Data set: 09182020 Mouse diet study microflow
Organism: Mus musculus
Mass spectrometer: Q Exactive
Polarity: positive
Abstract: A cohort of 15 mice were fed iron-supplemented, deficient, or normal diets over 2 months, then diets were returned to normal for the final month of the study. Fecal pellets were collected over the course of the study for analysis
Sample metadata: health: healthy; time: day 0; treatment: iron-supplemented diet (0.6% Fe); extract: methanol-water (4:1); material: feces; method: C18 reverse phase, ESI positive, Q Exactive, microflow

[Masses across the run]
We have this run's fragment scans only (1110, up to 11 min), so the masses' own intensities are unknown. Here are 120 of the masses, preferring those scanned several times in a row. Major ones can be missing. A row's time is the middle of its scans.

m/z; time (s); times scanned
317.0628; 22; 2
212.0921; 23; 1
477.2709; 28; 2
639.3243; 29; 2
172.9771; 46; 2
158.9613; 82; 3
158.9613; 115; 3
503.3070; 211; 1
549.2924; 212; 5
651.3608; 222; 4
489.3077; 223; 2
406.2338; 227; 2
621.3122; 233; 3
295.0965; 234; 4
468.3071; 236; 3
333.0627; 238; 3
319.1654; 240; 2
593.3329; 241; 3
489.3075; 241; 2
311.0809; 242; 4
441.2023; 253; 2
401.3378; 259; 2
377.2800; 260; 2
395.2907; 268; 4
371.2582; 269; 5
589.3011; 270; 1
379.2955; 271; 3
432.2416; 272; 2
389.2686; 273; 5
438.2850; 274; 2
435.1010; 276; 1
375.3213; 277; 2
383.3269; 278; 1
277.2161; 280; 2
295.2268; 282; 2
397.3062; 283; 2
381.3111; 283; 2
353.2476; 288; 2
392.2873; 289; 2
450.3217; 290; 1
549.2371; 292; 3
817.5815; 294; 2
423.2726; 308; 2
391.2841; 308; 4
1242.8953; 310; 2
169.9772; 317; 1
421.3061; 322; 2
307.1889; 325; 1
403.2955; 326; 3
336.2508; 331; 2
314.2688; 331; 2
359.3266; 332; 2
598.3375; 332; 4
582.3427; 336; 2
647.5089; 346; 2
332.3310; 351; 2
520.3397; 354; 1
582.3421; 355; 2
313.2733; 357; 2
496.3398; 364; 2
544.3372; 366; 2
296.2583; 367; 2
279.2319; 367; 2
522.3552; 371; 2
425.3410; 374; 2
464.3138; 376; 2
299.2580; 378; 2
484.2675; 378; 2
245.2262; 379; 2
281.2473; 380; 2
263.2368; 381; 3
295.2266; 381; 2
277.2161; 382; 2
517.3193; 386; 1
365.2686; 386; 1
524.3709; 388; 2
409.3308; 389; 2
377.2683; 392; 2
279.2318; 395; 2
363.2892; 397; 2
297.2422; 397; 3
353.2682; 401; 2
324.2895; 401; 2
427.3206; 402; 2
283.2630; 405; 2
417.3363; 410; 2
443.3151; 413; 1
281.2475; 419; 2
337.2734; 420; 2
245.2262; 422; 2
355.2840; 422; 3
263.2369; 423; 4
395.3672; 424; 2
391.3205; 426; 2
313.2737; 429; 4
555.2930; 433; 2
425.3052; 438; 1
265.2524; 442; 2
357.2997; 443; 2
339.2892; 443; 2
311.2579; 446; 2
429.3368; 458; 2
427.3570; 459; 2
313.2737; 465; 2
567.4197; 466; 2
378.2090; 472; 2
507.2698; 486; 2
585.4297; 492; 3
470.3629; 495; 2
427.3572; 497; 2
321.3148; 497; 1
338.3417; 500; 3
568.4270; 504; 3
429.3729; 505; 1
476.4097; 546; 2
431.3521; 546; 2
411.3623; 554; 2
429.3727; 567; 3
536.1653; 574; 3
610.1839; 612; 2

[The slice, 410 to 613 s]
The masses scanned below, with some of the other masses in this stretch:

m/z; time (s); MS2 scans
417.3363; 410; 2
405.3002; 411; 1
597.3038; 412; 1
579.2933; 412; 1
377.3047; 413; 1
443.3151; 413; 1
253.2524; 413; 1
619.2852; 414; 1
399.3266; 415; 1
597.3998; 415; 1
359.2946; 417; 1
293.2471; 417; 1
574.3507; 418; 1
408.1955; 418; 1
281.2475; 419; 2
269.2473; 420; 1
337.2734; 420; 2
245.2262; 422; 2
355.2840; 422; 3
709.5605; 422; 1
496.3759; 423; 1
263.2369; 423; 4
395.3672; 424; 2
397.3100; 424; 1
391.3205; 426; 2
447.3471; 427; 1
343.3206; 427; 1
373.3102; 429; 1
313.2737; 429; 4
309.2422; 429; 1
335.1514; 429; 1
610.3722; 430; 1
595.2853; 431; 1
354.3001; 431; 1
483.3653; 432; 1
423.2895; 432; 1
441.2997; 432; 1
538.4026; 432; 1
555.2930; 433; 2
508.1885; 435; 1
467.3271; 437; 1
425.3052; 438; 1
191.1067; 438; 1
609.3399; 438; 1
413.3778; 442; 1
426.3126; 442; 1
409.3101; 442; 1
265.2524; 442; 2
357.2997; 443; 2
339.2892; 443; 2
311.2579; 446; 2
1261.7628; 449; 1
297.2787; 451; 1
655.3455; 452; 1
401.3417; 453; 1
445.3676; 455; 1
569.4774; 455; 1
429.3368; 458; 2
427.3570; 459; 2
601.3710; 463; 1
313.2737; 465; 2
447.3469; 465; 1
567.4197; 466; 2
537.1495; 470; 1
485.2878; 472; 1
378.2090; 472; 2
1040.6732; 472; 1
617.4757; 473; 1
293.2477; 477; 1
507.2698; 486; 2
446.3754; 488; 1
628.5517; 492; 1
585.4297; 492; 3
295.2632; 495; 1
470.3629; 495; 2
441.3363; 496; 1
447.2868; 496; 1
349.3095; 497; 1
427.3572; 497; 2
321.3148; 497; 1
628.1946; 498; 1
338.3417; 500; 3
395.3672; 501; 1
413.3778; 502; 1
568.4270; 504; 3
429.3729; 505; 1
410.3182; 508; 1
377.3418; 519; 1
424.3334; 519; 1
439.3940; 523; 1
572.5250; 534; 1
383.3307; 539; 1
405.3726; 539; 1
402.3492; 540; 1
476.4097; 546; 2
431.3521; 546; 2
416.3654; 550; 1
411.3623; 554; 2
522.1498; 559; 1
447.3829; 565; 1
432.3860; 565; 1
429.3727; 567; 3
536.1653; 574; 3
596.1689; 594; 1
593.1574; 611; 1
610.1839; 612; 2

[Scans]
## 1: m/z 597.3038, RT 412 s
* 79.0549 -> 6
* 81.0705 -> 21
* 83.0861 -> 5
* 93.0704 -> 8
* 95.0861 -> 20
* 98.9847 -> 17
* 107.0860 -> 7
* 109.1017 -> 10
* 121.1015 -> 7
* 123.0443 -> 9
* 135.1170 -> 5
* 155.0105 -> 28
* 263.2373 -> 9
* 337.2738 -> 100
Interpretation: Tentatively the lipid LPI 18:2 (C27H49O12P, [M+H]+).
Annotated peaks: 337.2738 C21H37O3+; 263.2373 C18H31O+; 155.0105 C3H8O5P+; 135.1170 C10H15+; 123.0443 C7H7O2+; 109.1017 C8H13+; 107.0860 C8H11+; 98.9847 H4O4P+; 95.0861 C7H11+; 93.0704 C7H9+; 83.0861 C6H11+; 81.0705 C6H9+; 79.0549 C6H7+

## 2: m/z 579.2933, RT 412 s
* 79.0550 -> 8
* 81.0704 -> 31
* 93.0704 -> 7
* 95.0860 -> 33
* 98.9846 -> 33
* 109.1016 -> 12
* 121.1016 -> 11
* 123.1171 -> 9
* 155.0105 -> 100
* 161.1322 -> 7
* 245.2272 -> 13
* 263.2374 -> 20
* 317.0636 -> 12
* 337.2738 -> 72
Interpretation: Elutes with scan 1, and together they fit one molecule, C27H49O12P, as [M+H]+ there and [M+H-H2O]+ here. That would make the ion C27H48O11P+.
Annotated peaks: 337.2738 C21H37O3+; 317.0636 C9H18O10P+; 263.2374 C18H31O+; 245.2272 C18H29+; 161.1322 C12H17+; 155.0105 C3H8O5P+; 123.1171 C9H15+; 109.1016 C8H13+; 98.9846 H4O4P+; 95.0860 C7H11+; 93.0704 C7H9+; 81.0704 C6H9+; 79.0550 C6H7+

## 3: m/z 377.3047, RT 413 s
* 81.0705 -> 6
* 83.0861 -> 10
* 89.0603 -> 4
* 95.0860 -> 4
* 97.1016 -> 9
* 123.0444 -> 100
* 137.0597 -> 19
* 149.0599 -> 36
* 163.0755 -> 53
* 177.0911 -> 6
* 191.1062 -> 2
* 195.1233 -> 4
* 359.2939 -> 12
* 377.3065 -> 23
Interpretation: Best ion formula, uncertain: C24H41O3+.
Annotated peaks: 377.3065 precursor; 177.0911 C11H13O2+; 163.0755 C10H11O2+; 149.0599 C9H9O2+; 137.0597 C8H9O2+; 123.0444 C7H7O2+; 97.1016 C7H13+; 83.0861 C6H11+; 81.0705 C6H9+

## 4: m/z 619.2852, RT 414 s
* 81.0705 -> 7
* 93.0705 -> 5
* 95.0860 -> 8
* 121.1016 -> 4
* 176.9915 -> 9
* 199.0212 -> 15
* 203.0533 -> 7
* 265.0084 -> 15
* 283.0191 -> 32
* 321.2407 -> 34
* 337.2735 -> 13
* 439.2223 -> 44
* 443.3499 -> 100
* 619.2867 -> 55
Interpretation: Comes out with scan 1, and together they fit one molecule, C27H49O12P, as [M+H]+ there and [M+Na]+ here. So this ion is probably C27H49NaO12P+.
Annotated peaks: 619.2867 precursor; 439.2223 C21H37NaO6P+; 337.2735 C21H37O3+; 321.2407 C18H34NaO3+; 283.0191 C6H13NaO9P+; 265.0084 C6H11NaO8P+; 203.0533 C6H12NaO6+; 199.0212 C6H8NaO6+; 95.0860 C7H11+; 93.0705 C7H9+; 81.0705 C6H9+

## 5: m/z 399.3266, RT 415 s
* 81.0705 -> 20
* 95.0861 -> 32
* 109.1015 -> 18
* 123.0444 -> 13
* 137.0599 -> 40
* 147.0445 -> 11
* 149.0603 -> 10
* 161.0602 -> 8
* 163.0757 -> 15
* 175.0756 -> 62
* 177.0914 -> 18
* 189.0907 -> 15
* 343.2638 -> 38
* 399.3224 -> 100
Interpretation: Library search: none. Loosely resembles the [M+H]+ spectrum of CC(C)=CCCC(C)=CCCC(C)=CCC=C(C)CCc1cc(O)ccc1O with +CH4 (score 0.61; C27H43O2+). Ranked ion formulas (unconfirmed): C27H43O2+, score 0.61. Under C27H43O2+: peaks explained: 343.2638 C23H35O2+, 189.0907 C12H13O2+, 177.0914 C11H13O2+, 175.0756 C11H11O2+, 163.0757 C10H11O2+, 161.0602 C10H9O2+, 149.0603 C9H9O2+, 147.0445 C9H7O2+, 137.0599 C8H9O2+, 123.0444 C7H7O2+, 109.1015 C8H13+, 95.0861 C7H11+, 81.0705 C6H9+.

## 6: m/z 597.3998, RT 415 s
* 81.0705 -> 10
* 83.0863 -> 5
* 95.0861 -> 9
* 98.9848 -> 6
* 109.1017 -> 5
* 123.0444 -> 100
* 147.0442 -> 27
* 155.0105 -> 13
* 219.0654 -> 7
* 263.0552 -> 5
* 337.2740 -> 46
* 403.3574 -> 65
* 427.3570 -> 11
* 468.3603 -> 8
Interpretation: Best ion formula, uncertain: C33H57O9+.
Annotated peaks: 427.3570 C29H47O2+; 403.3574 C27H47O2+; 337.2740 C21H37O3+; 263.0552 C13H11O6+; 219.0654 C12H11O4+; 147.0442 C9H7O2+; 123.0444 C7H7O2+; 109.1017 C8H13+; 95.0861 C7H11+; 83.0863 C6H11+; 81.0705 C6H9+

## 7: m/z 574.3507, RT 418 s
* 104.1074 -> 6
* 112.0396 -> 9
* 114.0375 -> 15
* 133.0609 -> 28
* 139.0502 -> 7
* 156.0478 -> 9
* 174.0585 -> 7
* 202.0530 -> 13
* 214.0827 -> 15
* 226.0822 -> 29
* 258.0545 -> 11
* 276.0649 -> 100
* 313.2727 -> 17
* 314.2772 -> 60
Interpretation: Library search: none. Formula: undetermined. Small ions: 139.0502 C6H7N2O2+, 112.0396 C5H6NO2+, 104.1074 C5H14NO+.

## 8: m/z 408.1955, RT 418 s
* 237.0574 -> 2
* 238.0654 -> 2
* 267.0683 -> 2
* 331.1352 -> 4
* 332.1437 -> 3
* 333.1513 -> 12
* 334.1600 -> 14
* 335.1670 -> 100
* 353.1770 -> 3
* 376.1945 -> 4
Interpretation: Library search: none. Ranked ion formulas (unconfirmed): C20H30N3O4S+, score 0.11.

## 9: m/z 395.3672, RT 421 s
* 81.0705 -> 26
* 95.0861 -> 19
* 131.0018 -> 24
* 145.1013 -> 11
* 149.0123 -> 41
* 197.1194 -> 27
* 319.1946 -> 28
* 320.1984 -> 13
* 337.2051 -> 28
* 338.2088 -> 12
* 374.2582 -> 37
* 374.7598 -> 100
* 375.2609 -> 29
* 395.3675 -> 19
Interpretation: Best ion formula, uncertain: C29H47+. A better scan would help confirm this. Much of the strong signal is not assigned to this ion.

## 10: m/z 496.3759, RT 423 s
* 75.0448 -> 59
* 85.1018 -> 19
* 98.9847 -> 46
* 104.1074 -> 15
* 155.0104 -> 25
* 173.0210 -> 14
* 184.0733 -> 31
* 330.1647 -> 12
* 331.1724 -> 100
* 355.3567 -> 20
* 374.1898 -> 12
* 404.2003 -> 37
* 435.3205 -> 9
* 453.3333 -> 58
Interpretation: Ion formula C25H55NO6P+; adduct and structure open.

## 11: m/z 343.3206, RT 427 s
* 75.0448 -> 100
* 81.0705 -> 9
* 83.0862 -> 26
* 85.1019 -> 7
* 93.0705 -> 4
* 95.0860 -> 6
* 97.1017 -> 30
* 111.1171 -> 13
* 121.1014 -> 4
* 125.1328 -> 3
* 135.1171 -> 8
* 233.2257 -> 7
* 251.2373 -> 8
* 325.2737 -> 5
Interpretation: Probably MG O-18:1, C21H42O3, as [M+H]+.
Annotated peaks: 135.1171 C10H15+; 111.1171 C8H15+; 97.1017 C7H13+; 95.0860 C7H11+; 93.0705 C7H9+; 85.1019 C6H13+; 83.0862 C6H11+; 81.0705 C6H9+; 75.0448 C3H7O2+

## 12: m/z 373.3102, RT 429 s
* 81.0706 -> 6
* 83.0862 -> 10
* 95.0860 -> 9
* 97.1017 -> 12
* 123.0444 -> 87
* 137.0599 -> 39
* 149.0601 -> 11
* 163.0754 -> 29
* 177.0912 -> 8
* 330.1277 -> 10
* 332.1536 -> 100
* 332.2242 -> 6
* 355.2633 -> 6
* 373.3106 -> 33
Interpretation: Best ion formula, uncertain: C25H41O2+.
Annotated peaks: 373.3106 precursor; 177.0912 C11H13O2+; 163.0754 C10H11O2+; 149.0601 C9H9O2+; 137.0599 C8H9O2+; 123.0444 C7H7O2+; 97.1017 C7H13+; 95.0860 C7H11+; 83.0862 C6H11+; 81.0706 C6H9+
Possible structures for C25H40O2 [M+H]+ (probability): 5-(10,13-Nonadecadienyl)-1,3-benzenediol, CCCCCC=CCC=CCCCCCCCCCc1cc(O)cc(O)c1 (0.21); CCCCCCCCC=CCCCCCCCCCC1=CC(=O)C=CC1=O (in silico) (0.03); 2-nonadeca-1,3-dienylbenzene-1,3-diol, CCCCCCCCCCCCCCCC=CC=Cc1c(O)cccc1O (0.03); none of these (0.73)

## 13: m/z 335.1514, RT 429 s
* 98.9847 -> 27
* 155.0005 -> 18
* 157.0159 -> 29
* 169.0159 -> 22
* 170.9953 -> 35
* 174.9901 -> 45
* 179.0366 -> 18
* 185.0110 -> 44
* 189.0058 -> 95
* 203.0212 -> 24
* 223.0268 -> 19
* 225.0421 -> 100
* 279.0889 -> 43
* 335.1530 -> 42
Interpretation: Likely nickel adduct ion: NiC16H27N3O+.

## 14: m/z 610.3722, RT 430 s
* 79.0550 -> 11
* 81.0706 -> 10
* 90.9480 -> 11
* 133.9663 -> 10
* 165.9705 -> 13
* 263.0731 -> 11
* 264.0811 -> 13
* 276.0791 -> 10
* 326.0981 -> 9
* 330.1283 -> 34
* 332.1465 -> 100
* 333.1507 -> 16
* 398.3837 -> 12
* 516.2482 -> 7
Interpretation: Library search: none. Formula: undetermined. Small ions: 81.0706 C6H9+, 79.0550 C6H7+.

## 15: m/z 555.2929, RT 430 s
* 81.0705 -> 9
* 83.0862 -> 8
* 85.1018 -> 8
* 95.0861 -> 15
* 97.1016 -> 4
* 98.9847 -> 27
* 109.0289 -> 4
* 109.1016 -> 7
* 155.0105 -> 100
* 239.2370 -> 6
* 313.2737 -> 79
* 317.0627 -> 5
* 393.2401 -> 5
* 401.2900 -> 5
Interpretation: Probably LPI 16:0, C25H49O12P, as [M+H-H2O]+.
Annotated peaks: 401.2900 C22H41O6+; 393.2401 C19H38O6P+; 313.2737 C19H37O3+; 239.2370 C16H31O+; 155.0105 C3H8O5P+; 109.1016 C8H13+; 109.0289 C6H5O2+; 98.9847 H4O4P+; 97.1016 C7H13+; 95.0861 C7H11+; 85.1018 C6H13+; 83.0862 C6H11+; 81.0705 C6H9+

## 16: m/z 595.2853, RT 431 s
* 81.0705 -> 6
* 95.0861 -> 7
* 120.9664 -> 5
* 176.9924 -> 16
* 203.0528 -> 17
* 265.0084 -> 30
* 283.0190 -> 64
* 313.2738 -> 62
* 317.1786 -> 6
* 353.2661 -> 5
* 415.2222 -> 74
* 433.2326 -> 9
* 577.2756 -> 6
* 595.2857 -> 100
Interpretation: Probably LPI 16:0, C25H49O12P, as [M+Na]+.
Annotated peaks: 595.2857 precursor; 577.2756 C25H47NaO11P+ loss of H2O; 433.2326 C19H39NaO7P+; 415.2222 C19H37NaO6P+; 353.2661 C19H38NaO4+; 313.2738 C19H37O3+; 283.0190 C6H13NaO9P+; 265.0084 C6H11NaO8P+; 203.0528 C6H12NaO6+; 176.9924 C3H7NaO5P+; 95.0861 C7H11+; 81.0705 C6H9+

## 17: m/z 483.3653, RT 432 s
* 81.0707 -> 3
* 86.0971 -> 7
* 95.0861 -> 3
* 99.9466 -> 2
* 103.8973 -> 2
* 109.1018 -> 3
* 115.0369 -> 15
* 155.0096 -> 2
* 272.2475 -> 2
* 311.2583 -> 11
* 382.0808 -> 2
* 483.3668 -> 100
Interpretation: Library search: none. Formula: undetermined. Small ions: 109.1018 C8H13+, 95.0861 C7H11+, 86.0971 C5H12N+.

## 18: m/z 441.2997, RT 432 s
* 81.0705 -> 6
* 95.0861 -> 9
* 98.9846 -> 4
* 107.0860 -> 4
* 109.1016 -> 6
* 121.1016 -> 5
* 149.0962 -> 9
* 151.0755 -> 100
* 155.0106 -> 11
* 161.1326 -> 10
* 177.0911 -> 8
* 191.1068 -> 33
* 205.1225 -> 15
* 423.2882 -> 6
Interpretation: [M+H]+ of C28H40O4; a weak lead is 13'-carboxy-gamma-tocotrienol, CC(=CCCC(C)=CCCC1(C)CCc2cc(O)c(C)c(C)c2O1)CCC=C(C)C(=O)O or something close to it. Class: Prenol lipids.
Annotated peaks: 205.1225 C13H17O2+; 191.1068 C12H15O2+; 177.0911 C11H13O2+; 161.1326 C12H17+; 151.0755 C9H11O2+; 149.0962 C10H13O+; 109.1016 C8H13+; 107.0860 C8H11+; 95.0861 C7H11+; 81.0705 C6H9+
Possible structures for C28H40O4 [M+H]+ (probability): 13'-carboxy-gamma-tocotrienol, CC(=CCCC(C)=CCCC1(C)CCc2cc(O)c(C)c(C)c2O1)CCC=C(C)C(=O)O (0.41); CC(=CCCC(C)=CCCC1(C)CCc2c(C)c(O)cc(C)c2O1)CCC=C(C)C(=O)O (0.05); none of these (0.54)

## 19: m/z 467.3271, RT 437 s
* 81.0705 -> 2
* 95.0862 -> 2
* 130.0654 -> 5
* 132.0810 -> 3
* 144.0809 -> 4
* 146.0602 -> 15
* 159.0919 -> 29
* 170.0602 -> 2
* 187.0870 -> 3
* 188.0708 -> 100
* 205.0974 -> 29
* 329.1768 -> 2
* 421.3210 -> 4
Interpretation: Tentatively the lipid FA 18:2 amide of tryptophan (C29H42N2O3, [M+H]+).
Annotated peaks: 205.0974 C11H13N2O2+; 188.0708 C11H10NO2+; 159.0919 C10H11N2+; 146.0602 C9H8NO+; 144.0809 C10H10N+; 130.0654 C9H8N+

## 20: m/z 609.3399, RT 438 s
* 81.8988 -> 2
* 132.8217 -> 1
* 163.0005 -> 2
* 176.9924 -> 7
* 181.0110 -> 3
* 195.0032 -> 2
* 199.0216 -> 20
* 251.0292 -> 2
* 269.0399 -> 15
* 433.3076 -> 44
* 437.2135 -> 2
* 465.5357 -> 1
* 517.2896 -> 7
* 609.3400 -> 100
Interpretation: C34H50NaO8+; most likely C34H50O8 as [M+Na]+. No structure assigned.
Annotated peaks: 609.3400 precursor; 433.3076 C28H42NaO2+; 199.0216 C6H8NaO6+; 181.0110 C6H6NaO5+; 163.0005 C6H4NaO4+

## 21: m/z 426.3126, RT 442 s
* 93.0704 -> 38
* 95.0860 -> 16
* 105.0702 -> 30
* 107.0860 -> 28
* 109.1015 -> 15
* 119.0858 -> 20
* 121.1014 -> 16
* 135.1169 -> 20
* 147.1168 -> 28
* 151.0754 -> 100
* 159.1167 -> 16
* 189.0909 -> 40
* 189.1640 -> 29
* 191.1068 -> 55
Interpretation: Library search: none. Ranked ion formulas (unconfirmed): C26H40N3O2+, score 0.45. Small ions: 147.1168 C11H15+, 135.1169 C10H15+, 119.0858 C9H11+, 109.1015 C8H13+, 107.0860 C8H11+, 105.0702 C8H9+, 95.0860 C7H11+, 93.0704 C7H9+.

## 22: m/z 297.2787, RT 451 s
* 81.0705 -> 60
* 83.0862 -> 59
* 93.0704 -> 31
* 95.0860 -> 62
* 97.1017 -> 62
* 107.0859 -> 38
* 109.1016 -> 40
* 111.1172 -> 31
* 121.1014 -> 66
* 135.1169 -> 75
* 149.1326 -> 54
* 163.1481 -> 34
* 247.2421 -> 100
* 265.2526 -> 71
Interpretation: C19H37O2+; most likely C19H36O2 as [M+H]+. No structure assigned. Class: Fatty Acyls.
Annotated peaks: 265.2526 C18H33O+ loss of CH4O; 247.2421 C18H31+; 163.1481 C12H19+; 149.1326 C11H17+; 135.1169 C10H15+; 111.1172 C8H15+; 109.1016 C8H13+; 107.0859 C8H11+; 97.1017 C7H13+; 95.0860 C7H11+; 93.0704 C7H9+; 83.0862 C6H11+; 81.0705 C6H9+

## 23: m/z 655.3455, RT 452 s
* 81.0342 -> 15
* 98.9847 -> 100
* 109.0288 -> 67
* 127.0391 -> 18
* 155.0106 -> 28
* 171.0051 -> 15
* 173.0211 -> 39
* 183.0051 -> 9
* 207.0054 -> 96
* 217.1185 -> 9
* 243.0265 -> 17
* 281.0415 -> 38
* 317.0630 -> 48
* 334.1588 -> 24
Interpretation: Tentatively the lipid PI 21:1 (C30H55O13P, [M+H]+).
Annotated peaks: 243.0265 C6H12O8P+; 207.0054 C6H8O6P+; 183.0051 C4H8O6P+; 173.0211 C3H10O6P+; 171.0051 C3H8O6P+; 155.0106 C3H8O5P+; 127.0391 C6H7O3+; 109.0288 C6H5O2+; 98.9847 H4O4P+; 81.0342 C5H5O+

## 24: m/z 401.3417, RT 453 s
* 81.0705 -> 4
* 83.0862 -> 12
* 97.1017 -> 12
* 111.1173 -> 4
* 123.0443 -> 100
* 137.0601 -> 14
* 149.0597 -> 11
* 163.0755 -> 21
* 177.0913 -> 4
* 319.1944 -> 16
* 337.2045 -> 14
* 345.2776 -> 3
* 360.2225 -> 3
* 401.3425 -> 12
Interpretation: Best ion formula, uncertain: C27H45O2+.
Annotated peaks: 401.3425 precursor; 177.0913 C11H13O2+; 163.0755 C10H11O2+; 149.0597 C9H9O2+; 137.0601 C8H9O2+; 123.0443 C7H7O2+; 111.1173 C8H15+; 97.1017 C7H13+; 83.0862 C6H11+

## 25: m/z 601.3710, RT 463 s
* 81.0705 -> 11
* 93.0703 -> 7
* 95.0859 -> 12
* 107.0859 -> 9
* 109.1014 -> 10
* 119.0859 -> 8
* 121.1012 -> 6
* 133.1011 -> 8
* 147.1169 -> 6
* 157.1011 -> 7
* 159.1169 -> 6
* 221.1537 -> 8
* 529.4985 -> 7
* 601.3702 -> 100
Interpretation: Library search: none. Ranked ion formulas (unconfirmed): C28H58O11P+, score 0.33; C33H54NaO8+, score 0.14; C39H53O3S+, score 0.09. Small ions: 159.1169 C12H15+, 157.1011 C12H13+, 147.1169 C11H15+, 133.1011 C10H13+, 119.0859 C9H11+, 109.1014 C8H13+, 107.0859 C8H11+, 95.0859 C7H11+, 93.0703 C7H9+, 81.0705 C6H9+.

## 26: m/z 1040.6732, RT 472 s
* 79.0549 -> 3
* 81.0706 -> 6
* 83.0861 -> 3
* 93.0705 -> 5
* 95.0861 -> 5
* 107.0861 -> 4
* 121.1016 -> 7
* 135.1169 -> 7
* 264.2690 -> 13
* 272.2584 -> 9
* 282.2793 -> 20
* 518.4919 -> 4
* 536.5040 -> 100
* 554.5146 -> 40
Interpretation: C52H98NO19+; most likely C52H97NO19 as [M+H]+. No structure assigned. Much of the strong signal is not assigned to this ion.

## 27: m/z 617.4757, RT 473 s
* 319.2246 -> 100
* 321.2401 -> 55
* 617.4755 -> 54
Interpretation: Best ion formula, uncertain: C36H66NaO6+.
Annotated peaks: 617.4755 precursor; 321.2401 C18H34NaO3+; 319.2246 C18H32NaO3+

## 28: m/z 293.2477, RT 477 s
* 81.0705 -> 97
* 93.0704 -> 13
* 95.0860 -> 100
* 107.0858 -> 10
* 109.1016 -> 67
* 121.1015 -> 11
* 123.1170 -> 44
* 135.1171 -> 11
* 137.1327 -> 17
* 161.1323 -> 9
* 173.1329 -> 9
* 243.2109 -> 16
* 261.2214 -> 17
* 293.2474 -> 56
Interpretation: Tentatively the lipid FA 18:3 methyl ester (C19H32O2, [M+H]+).
Annotated peaks: 293.2474 precursor; 261.2214 C18H29O+ loss of CH4O; 243.2109 C18H27+; 161.1323 C12H17+; 137.1327 C10H17+; 135.1171 C10H15+; 123.1170 C9H15+; 109.1016 C8H13+; 107.0858 C8H11+; 95.0860 C7H11+; 93.0704 C7H9+; 81.0705 C6H9+

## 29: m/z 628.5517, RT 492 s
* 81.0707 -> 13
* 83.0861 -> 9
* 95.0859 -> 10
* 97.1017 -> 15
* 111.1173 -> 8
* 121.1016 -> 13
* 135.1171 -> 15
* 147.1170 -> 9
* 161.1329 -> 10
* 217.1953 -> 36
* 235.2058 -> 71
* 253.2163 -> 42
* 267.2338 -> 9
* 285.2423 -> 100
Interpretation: Best ion formula, uncertain: C37H74NO6+.
Annotated peaks: 285.2423 C17H33O3+; 253.2163 C16H29O2+; 235.2058 C16H27O+; 217.1953 C16H25+; 161.1329 C12H17+; 147.1170 C11H15+; 135.1171 C10H15+; 111.1173 C8H15+; 97.1017 C7H13+; 95.0859 C7H11+; 83.0861 C6H11+; 81.0707 C6H9+

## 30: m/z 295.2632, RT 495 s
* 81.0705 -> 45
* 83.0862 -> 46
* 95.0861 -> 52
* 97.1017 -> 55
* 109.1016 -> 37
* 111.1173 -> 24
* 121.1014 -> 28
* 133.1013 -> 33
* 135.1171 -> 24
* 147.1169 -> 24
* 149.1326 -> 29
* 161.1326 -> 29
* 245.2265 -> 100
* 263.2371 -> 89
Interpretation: C19H35O2+; most likely C19H34O2 as [M+H]+. No structure assigned. Class: Fatty Acyls.
Annotated peaks: 263.2371 C18H31O+ loss of CH4O; 245.2265 C18H29+; 161.1326 C12H17+; 149.1326 C11H17+; 147.1169 C11H15+; 135.1171 C10H15+; 133.1013 C10H13+; 111.1173 C8H15+; 109.1016 C8H13+; 97.1017 C7H13+; 95.0861 C7H11+; 83.0862 C6H11+; 81.0705 C6H9+

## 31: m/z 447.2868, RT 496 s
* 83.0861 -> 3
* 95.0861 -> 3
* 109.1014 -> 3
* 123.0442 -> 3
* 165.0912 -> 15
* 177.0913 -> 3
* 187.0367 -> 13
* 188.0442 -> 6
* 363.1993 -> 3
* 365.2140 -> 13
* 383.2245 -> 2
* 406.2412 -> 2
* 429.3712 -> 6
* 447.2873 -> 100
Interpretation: C28H40NaO3+; most likely C28H40O3 as [M+Na]+. No structure assigned. Class: Prenol lipids. Another ion of the same compound would help confirm this.
Annotated peaks: 447.2873 precursor; 188.0442 C9H9NaO3+•; 187.0367 C9H8NaO3+; 177.0913 C11H13O2+; 165.0912 C10H13O2+; 123.0442 C7H7O2+; 109.1014 C8H13+; 95.0861 C7H11+; 83.0861 C6H11+

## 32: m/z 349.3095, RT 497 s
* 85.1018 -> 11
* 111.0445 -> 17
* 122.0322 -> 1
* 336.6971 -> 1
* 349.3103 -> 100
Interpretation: Best ion formula, uncertain: C23H41O2+.
Annotated peaks: 349.3103 precursor; 111.0445 C6H7O2+; 85.1018 C6H13+
Possible structures for C23H40O2 [M+H]+ (probability): 4-heptadecoxyphenol, CCCCCCCCCCCCCCCCCOc1ccc(O)cc1 (0.33); 5-Heptadecylresorcinol, CCCCCCCCCCCCCCCCCc1cc(O)cc(O)c1 (0.05); none of these (0.62)

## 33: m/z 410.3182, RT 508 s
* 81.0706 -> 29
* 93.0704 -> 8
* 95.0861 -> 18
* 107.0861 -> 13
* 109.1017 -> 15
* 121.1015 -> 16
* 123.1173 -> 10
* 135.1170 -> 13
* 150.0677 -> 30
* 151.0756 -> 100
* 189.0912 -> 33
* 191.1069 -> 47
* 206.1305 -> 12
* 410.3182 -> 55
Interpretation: Level 4: C28H42O2+.
Annotated peaks: 410.3182 precursor; 206.1305 C13H18O2+•; 191.1069 C12H15O2+; 189.0912 C12H13O2+; 151.0756 C9H11O2+; 150.0677 C9H10O2+•; 135.1170 C10H15+; 123.1173 C9H15+; 109.1017 C8H13+; 107.0861 C8H11+; 95.0861 C7H11+; 93.0704 C7H9+; 81.0706 C6H9+

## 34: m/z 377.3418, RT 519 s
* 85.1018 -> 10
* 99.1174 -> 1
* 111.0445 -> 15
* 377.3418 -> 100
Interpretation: C25H45O2+; most likely C25H44O2 as [M+H]+. No structure assigned.
Annotated peaks: 377.3418 precursor; 111.0445 C6H7O2+; 99.1174 C7H15+; 85.1018 C6H13+
Possible structures for C25H44O2 [M+H]+ (probability): 4-nonadecoxyphenol, CCCCCCCCCCCCCCCCCCCOc1ccc(O)cc1 (0.36); 3-nonadecoxyphenol, CCCCCCCCCCCCCCCCCCCOc1cccc(O)c1 (0.12); 5-Nonadecylresorcinol, CCCCCCCCCCCCCCCCCCCc1cc(O)cc(O)c1 (0.11); 3-(5-pentyltetradecoxy)phenol, CCCCCCCCCC(CCCCC)CCCCOc1cccc(O)c1 (0.05); none of these (0.36)

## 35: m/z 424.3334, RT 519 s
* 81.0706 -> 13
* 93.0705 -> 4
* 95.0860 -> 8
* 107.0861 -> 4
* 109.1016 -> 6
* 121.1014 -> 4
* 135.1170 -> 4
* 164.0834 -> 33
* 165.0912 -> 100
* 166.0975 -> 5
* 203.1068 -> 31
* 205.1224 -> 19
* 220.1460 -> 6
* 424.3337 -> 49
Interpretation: The ion is best explained as C29H44O2+.
Annotated peaks: 424.3337 precursor; 205.1224 C13H17O2+; 203.1068 C13H15O2+; 165.0912 C10H13O2+; 164.0834 C10H12O2+•; 135.1170 C10H15+; 109.1016 C8H13+; 107.0861 C8H11+; 95.0860 C7H11+; 93.0705 C7H9+; 81.0706 C6H9+

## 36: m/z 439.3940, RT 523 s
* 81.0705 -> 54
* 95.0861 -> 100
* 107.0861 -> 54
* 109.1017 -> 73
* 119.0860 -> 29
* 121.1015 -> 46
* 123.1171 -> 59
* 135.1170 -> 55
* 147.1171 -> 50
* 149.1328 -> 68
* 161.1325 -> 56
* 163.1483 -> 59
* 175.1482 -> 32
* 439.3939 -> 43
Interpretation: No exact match. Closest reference: 17(21)-Hopen-6-one, CC(C)C1=C2CCC3(C)C(CCC4C5(C)CCCC(C)(C)C5C(=O)CC43C)C2(C)CC1 ([M+H]+ 425.3778), shifted by +14.0157 (+CH2). Ion C31H51O+, neutral C31H50O. Reads as one more CH2 (methylated form or homolog). The link is tentative.
Annotated peaks: 439.3939 precursor; 175.1482 C13H19+; 163.1483 C12H19+; 161.1325 C12H17+; 149.1328 C11H17+; 147.1171 C11H15+; 135.1170 C10H15+; 123.1171 C9H15+; 119.0860 C9H11+; 109.1017 C8H13+; 107.0861 C8H11+; 95.0861 C7H11+; 81.0705 C6H9+

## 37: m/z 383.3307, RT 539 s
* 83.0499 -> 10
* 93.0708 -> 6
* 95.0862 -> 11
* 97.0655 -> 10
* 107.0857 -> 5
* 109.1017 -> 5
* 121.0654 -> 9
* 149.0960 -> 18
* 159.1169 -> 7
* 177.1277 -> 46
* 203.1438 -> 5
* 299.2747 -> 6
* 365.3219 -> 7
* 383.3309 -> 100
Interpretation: Ion formula C27H43O+; adduct and structure open. Class: Steroids and steroid derivatives.
Annotated peaks: 383.3309 precursor; 365.3219 C27H41+ loss of H2O; 299.2747 C22H35+ loss of C5H8O; 203.1438 C14H19O+; 177.1277 C12H17O+; 159.1169 C12H15+; 149.0960 C10H13O+; 121.0654 C8H9O+; 109.1017 C8H13+; 107.0857 C8H11+; 97.0655 C6H9O+; 95.0862 C7H11+; 93.0708 C7H9+; 83.0499 C5H7O+

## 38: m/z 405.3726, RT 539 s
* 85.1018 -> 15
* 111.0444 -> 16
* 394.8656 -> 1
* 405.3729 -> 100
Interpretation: C27H49O2+; most likely C27H48O2 as [M+H]+. No structure assigned.
Annotated peaks: 405.3729 precursor; 111.0444 C6H7O2+; 85.1018 C6H13+
Possible structures for C27H48O2 [M+H]+ (probability): 4-henicosoxyphenol, CCCCCCCCCCCCCCCCCCCCCOc1ccc(O)cc1 (0.36); 3-henicosoxyphenol, CCCCCCCCCCCCCCCCCCCCCOc1cccc(O)c1 (0.10); 3-ethoxy-5-nonadecylphenol, CCCCCCCCCCCCCCCCCCCc1cc(O)cc(OCC)c1 (0.04); none of these (0.50)

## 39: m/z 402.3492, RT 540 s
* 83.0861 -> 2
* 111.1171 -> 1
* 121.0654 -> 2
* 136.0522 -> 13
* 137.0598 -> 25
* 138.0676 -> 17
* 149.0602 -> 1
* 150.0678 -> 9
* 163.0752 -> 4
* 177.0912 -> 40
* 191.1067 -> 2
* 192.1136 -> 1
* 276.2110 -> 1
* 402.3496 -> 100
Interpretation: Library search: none. Ranked ion formulas (unconfirmed): C23H49NO2P+, score 0.14. Small ions: 83.0861 C6H11+.

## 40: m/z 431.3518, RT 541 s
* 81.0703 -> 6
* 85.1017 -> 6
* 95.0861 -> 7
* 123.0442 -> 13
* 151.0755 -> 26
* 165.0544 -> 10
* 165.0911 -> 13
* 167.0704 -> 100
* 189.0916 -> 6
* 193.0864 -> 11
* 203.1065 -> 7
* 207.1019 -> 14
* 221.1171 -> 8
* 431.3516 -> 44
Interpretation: Ion formula C28H47O3+; adduct and structure open.
Annotated peaks: 431.3516 precursor; 221.1171 C13H17O3+; 207.1019 C12H15O3+; 203.1065 C13H15O2+; 193.0864 C11H13O3+; 189.0916 C12H13O2+; 167.0704 C9H11O3+; 165.0911 C10H13O2+; 165.0544 C9H9O3+; 151.0755 C9H11O2+; 123.0442 C7H7O2+; 95.0861 C7H11+; 85.1017 C6H13+; 81.0703 C6H9+

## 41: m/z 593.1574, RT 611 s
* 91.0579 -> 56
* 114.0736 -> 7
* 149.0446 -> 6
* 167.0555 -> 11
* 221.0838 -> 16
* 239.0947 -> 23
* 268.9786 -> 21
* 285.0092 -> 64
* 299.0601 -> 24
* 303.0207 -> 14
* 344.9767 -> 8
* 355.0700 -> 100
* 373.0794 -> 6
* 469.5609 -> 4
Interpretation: Reads as siloxane background ion.

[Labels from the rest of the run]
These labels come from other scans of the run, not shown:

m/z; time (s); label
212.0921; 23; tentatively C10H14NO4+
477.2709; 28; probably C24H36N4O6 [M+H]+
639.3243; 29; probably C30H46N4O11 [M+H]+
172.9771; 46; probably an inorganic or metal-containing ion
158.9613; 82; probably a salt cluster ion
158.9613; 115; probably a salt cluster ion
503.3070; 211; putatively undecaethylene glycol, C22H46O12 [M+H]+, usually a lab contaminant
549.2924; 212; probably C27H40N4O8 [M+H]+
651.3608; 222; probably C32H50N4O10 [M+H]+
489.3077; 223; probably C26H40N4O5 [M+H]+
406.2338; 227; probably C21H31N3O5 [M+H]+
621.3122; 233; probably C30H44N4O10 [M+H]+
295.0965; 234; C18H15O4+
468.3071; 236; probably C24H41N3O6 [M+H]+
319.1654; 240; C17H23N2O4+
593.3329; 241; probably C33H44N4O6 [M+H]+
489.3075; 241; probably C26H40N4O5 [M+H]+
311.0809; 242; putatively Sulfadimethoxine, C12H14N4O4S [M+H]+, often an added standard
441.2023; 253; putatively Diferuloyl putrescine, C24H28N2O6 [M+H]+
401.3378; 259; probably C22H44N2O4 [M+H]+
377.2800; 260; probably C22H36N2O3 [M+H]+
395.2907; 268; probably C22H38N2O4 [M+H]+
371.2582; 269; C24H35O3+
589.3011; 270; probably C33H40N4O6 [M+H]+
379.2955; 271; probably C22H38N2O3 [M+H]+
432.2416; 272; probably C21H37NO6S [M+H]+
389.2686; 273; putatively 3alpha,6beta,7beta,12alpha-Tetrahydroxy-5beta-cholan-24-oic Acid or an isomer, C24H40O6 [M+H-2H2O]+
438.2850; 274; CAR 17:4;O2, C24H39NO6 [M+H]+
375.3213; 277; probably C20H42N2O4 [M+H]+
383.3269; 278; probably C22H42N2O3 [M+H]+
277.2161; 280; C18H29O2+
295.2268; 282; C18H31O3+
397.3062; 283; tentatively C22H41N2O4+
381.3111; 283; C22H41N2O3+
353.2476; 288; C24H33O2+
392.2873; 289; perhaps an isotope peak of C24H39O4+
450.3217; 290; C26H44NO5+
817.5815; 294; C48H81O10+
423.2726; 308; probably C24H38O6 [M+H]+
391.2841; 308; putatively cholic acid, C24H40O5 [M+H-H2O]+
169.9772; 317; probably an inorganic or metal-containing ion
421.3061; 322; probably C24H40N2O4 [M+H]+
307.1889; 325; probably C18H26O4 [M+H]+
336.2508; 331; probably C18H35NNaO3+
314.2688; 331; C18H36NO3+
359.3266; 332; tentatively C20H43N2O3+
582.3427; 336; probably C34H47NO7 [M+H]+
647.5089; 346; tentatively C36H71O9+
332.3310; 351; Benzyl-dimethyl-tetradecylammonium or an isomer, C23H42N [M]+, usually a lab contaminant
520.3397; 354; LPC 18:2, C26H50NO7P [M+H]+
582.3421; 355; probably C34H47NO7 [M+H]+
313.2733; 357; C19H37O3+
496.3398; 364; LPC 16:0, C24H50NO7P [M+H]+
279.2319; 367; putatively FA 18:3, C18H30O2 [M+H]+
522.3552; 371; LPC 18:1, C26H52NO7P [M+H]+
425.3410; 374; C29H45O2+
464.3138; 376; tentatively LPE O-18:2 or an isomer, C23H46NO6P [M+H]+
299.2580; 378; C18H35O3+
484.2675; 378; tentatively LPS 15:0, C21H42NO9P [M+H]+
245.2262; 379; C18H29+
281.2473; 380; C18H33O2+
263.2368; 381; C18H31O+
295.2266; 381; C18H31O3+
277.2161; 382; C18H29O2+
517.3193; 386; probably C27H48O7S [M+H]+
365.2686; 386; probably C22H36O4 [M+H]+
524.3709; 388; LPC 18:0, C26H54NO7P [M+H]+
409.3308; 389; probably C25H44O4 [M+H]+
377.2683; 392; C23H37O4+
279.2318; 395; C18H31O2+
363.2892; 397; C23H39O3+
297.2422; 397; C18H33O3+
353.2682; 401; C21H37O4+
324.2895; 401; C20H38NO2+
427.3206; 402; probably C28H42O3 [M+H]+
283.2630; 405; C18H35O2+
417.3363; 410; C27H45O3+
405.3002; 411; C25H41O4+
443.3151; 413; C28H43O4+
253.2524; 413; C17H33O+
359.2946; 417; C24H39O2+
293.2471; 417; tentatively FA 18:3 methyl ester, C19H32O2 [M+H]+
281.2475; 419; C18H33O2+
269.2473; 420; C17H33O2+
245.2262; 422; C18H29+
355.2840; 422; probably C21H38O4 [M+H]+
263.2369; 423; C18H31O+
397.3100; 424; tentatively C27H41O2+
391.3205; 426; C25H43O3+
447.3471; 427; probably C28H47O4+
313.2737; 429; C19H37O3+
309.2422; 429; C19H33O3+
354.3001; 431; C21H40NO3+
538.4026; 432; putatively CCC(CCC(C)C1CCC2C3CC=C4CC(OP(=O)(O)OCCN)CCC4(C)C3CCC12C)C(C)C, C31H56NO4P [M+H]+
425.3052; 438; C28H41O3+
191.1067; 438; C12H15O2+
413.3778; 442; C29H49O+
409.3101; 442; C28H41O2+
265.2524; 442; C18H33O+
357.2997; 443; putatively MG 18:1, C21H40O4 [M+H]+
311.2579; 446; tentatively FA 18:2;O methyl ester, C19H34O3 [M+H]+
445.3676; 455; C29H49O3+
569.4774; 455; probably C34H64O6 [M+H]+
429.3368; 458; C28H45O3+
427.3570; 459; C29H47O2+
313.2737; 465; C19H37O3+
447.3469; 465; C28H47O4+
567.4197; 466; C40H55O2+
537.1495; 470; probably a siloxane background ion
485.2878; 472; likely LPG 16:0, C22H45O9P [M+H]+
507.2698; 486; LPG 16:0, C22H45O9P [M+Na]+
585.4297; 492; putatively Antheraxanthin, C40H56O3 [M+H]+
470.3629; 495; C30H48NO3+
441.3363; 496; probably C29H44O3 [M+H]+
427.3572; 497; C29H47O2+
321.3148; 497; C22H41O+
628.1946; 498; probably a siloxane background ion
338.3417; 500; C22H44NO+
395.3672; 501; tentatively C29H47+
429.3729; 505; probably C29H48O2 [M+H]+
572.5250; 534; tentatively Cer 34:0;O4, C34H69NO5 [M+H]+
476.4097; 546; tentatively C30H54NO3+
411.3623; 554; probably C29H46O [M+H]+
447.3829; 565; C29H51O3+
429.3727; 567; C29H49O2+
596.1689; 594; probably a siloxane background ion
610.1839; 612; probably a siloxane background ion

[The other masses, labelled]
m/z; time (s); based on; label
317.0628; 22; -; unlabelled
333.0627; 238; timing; probably [M+Na]+ of the molecule that gives 311.0809 (putatively Sulfadimethoxine), often an added standard
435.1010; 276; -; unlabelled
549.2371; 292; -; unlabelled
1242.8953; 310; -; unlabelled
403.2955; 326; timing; probably [M+H-H2O]+ of the molecule that gives 421.3061 (C24H40N2O4)
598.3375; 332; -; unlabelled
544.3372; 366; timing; probably [M+Na]+ of the molecule that gives 522.3552 (LPC 18:1)
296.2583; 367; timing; probably [M+NH4]+ of the molecule that gives 279.2319 (putatively FA 18:3)
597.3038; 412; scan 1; tentatively LPI 18:2, C27H49O12P [M+H]+
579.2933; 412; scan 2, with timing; probably [M+H-H2O]+ of the molecule that gives 597.3038 (tentatively LPI 18:2)
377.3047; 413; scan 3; tentatively C24H41O3+
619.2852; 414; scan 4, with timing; probably [M+Na]+ of the molecule that gives 597.3038 (tentatively LPI 18:2)
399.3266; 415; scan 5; unlabelled
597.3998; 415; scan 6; tentatively C33H57O9+
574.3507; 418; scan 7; unlabelled
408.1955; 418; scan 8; unlabelled
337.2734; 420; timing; probably [M+H-H2O]+ of the molecule that gives 355.2840 (C21H38O4)
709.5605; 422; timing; probably [2M+H]+ of the molecule that gives 355.2840 (C21H38O4)
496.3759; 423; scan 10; probably C25H55NO6P+
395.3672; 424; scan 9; tentatively C29H47+ (the spectrum may be mixed)
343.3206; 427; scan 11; likely MG O-18:1, C21H42O3 [M+H]+
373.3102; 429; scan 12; tentatively C25H41O2+
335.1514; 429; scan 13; probably a nickel adduct ion
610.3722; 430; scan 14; unlabelled
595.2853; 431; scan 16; likely LPI 16:0, C25H49O12P [M+Na]+
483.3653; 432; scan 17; unlabelled
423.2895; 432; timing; probably [M+H-H2O]+ of the molecule that gives 441.2997 (tentatively 13'-carboxy-gamma-tocotrienol or an isomer)
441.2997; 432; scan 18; tentatively 13'-carboxy-gamma-tocotrienol or an isomer, C28H40O4 [M+H]+
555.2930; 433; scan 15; likely LPI 16:0, C25H49O12P [M+H-H2O]+
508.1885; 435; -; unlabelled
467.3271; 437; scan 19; tentatively FA 18:2 amide of tryptophan, C29H42N2O3 [M+H]+
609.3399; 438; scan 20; probably C34H50O8 [M+Na]+
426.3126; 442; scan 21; unlabelled
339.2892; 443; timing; probably [M+H-H2O]+ of the molecule that gives 357.2997 (putatively MG 18:1)
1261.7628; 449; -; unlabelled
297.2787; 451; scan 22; probably C19H36O2 [M+H]+
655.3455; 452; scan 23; tentatively PI 21:1, C30H55O13P [M+H]+
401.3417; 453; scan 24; tentatively C27H45O2+
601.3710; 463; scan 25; unlabelled
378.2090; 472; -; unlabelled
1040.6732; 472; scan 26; probably C52H97NO19 [M+H]+ (the spectrum may be mixed)
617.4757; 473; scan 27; tentatively C36H66NaO6+
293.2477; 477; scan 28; tentatively FA 18:3 methyl ester, C19H32O2 [M+H]+
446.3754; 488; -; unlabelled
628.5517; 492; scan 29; tentatively C37H74NO6+
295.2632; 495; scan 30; probably C19H34O2 [M+H]+
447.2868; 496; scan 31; probably C28H40O3 [M+Na]+
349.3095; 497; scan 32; tentatively C23H41O2+
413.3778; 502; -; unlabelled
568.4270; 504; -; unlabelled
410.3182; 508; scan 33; C28H42O2+
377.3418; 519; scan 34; probably C25H44O2 [M+H]+
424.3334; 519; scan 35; C29H44O2+
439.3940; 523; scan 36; probably C31H50O [M+H]+
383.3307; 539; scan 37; C27H43O+
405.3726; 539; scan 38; probably C27H48O2 [M+H]+
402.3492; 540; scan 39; unlabelled
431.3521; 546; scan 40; C28H47O3+
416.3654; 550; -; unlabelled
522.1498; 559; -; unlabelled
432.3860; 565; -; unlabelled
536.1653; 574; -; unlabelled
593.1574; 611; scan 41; probably a siloxane background ion

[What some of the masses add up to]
- At 242 s, 2 masses probably come from one molecule, putatively Sulfadimethoxine (C12H14N4O4S), often an added standard: 311.0809 [M+H]+ and 333.0627 [M+Na]+.
- At 322 s, 2 masses probably come from one molecule, C24H40N2O4: 421.3061 [M+H]+ and 403.2955 [M+H-H2O]+.
- At 367 s, 2 masses probably come from one molecule, putatively FA 18:3 (C18H30O2): 279.2319 [M+H]+ and 296.2583 [M+NH4]+.
- At 371 s, 2 masses probably come from one molecule, LPC 18:1 (C26H52NO7P): 522.3552 [M+H]+ and 544.3372 [M+Na]+.
- At 412 s, 3 masses probably come from one molecule, tentatively LPI 18:2 (C27H49O12P): 597.3038 [M+H]+, 619.2852 [M+Na]+ and 579.2933 [M+H-H2O]+.
- At 422 s, 3 masses probably come from one molecule, C21H38O4: 355.2840 [M+H]+, 337.2734 [M+H-H2O]+ and 709.5605 [2M+H]+.
- At 432 s, 2 masses probably come from one molecule, tentatively 13'-carboxy-gamma-tocotrienol or an isomer (C28H40O4): 441.2997 [M+H]+ and 423.2895 [M+H-H2O]+.
- At 443 s, 2 masses probably come from one molecule, putatively MG 18:1 (C21H40O4): 357.2997 [M+H]+ and 339.2892 [M+H-H2O]+.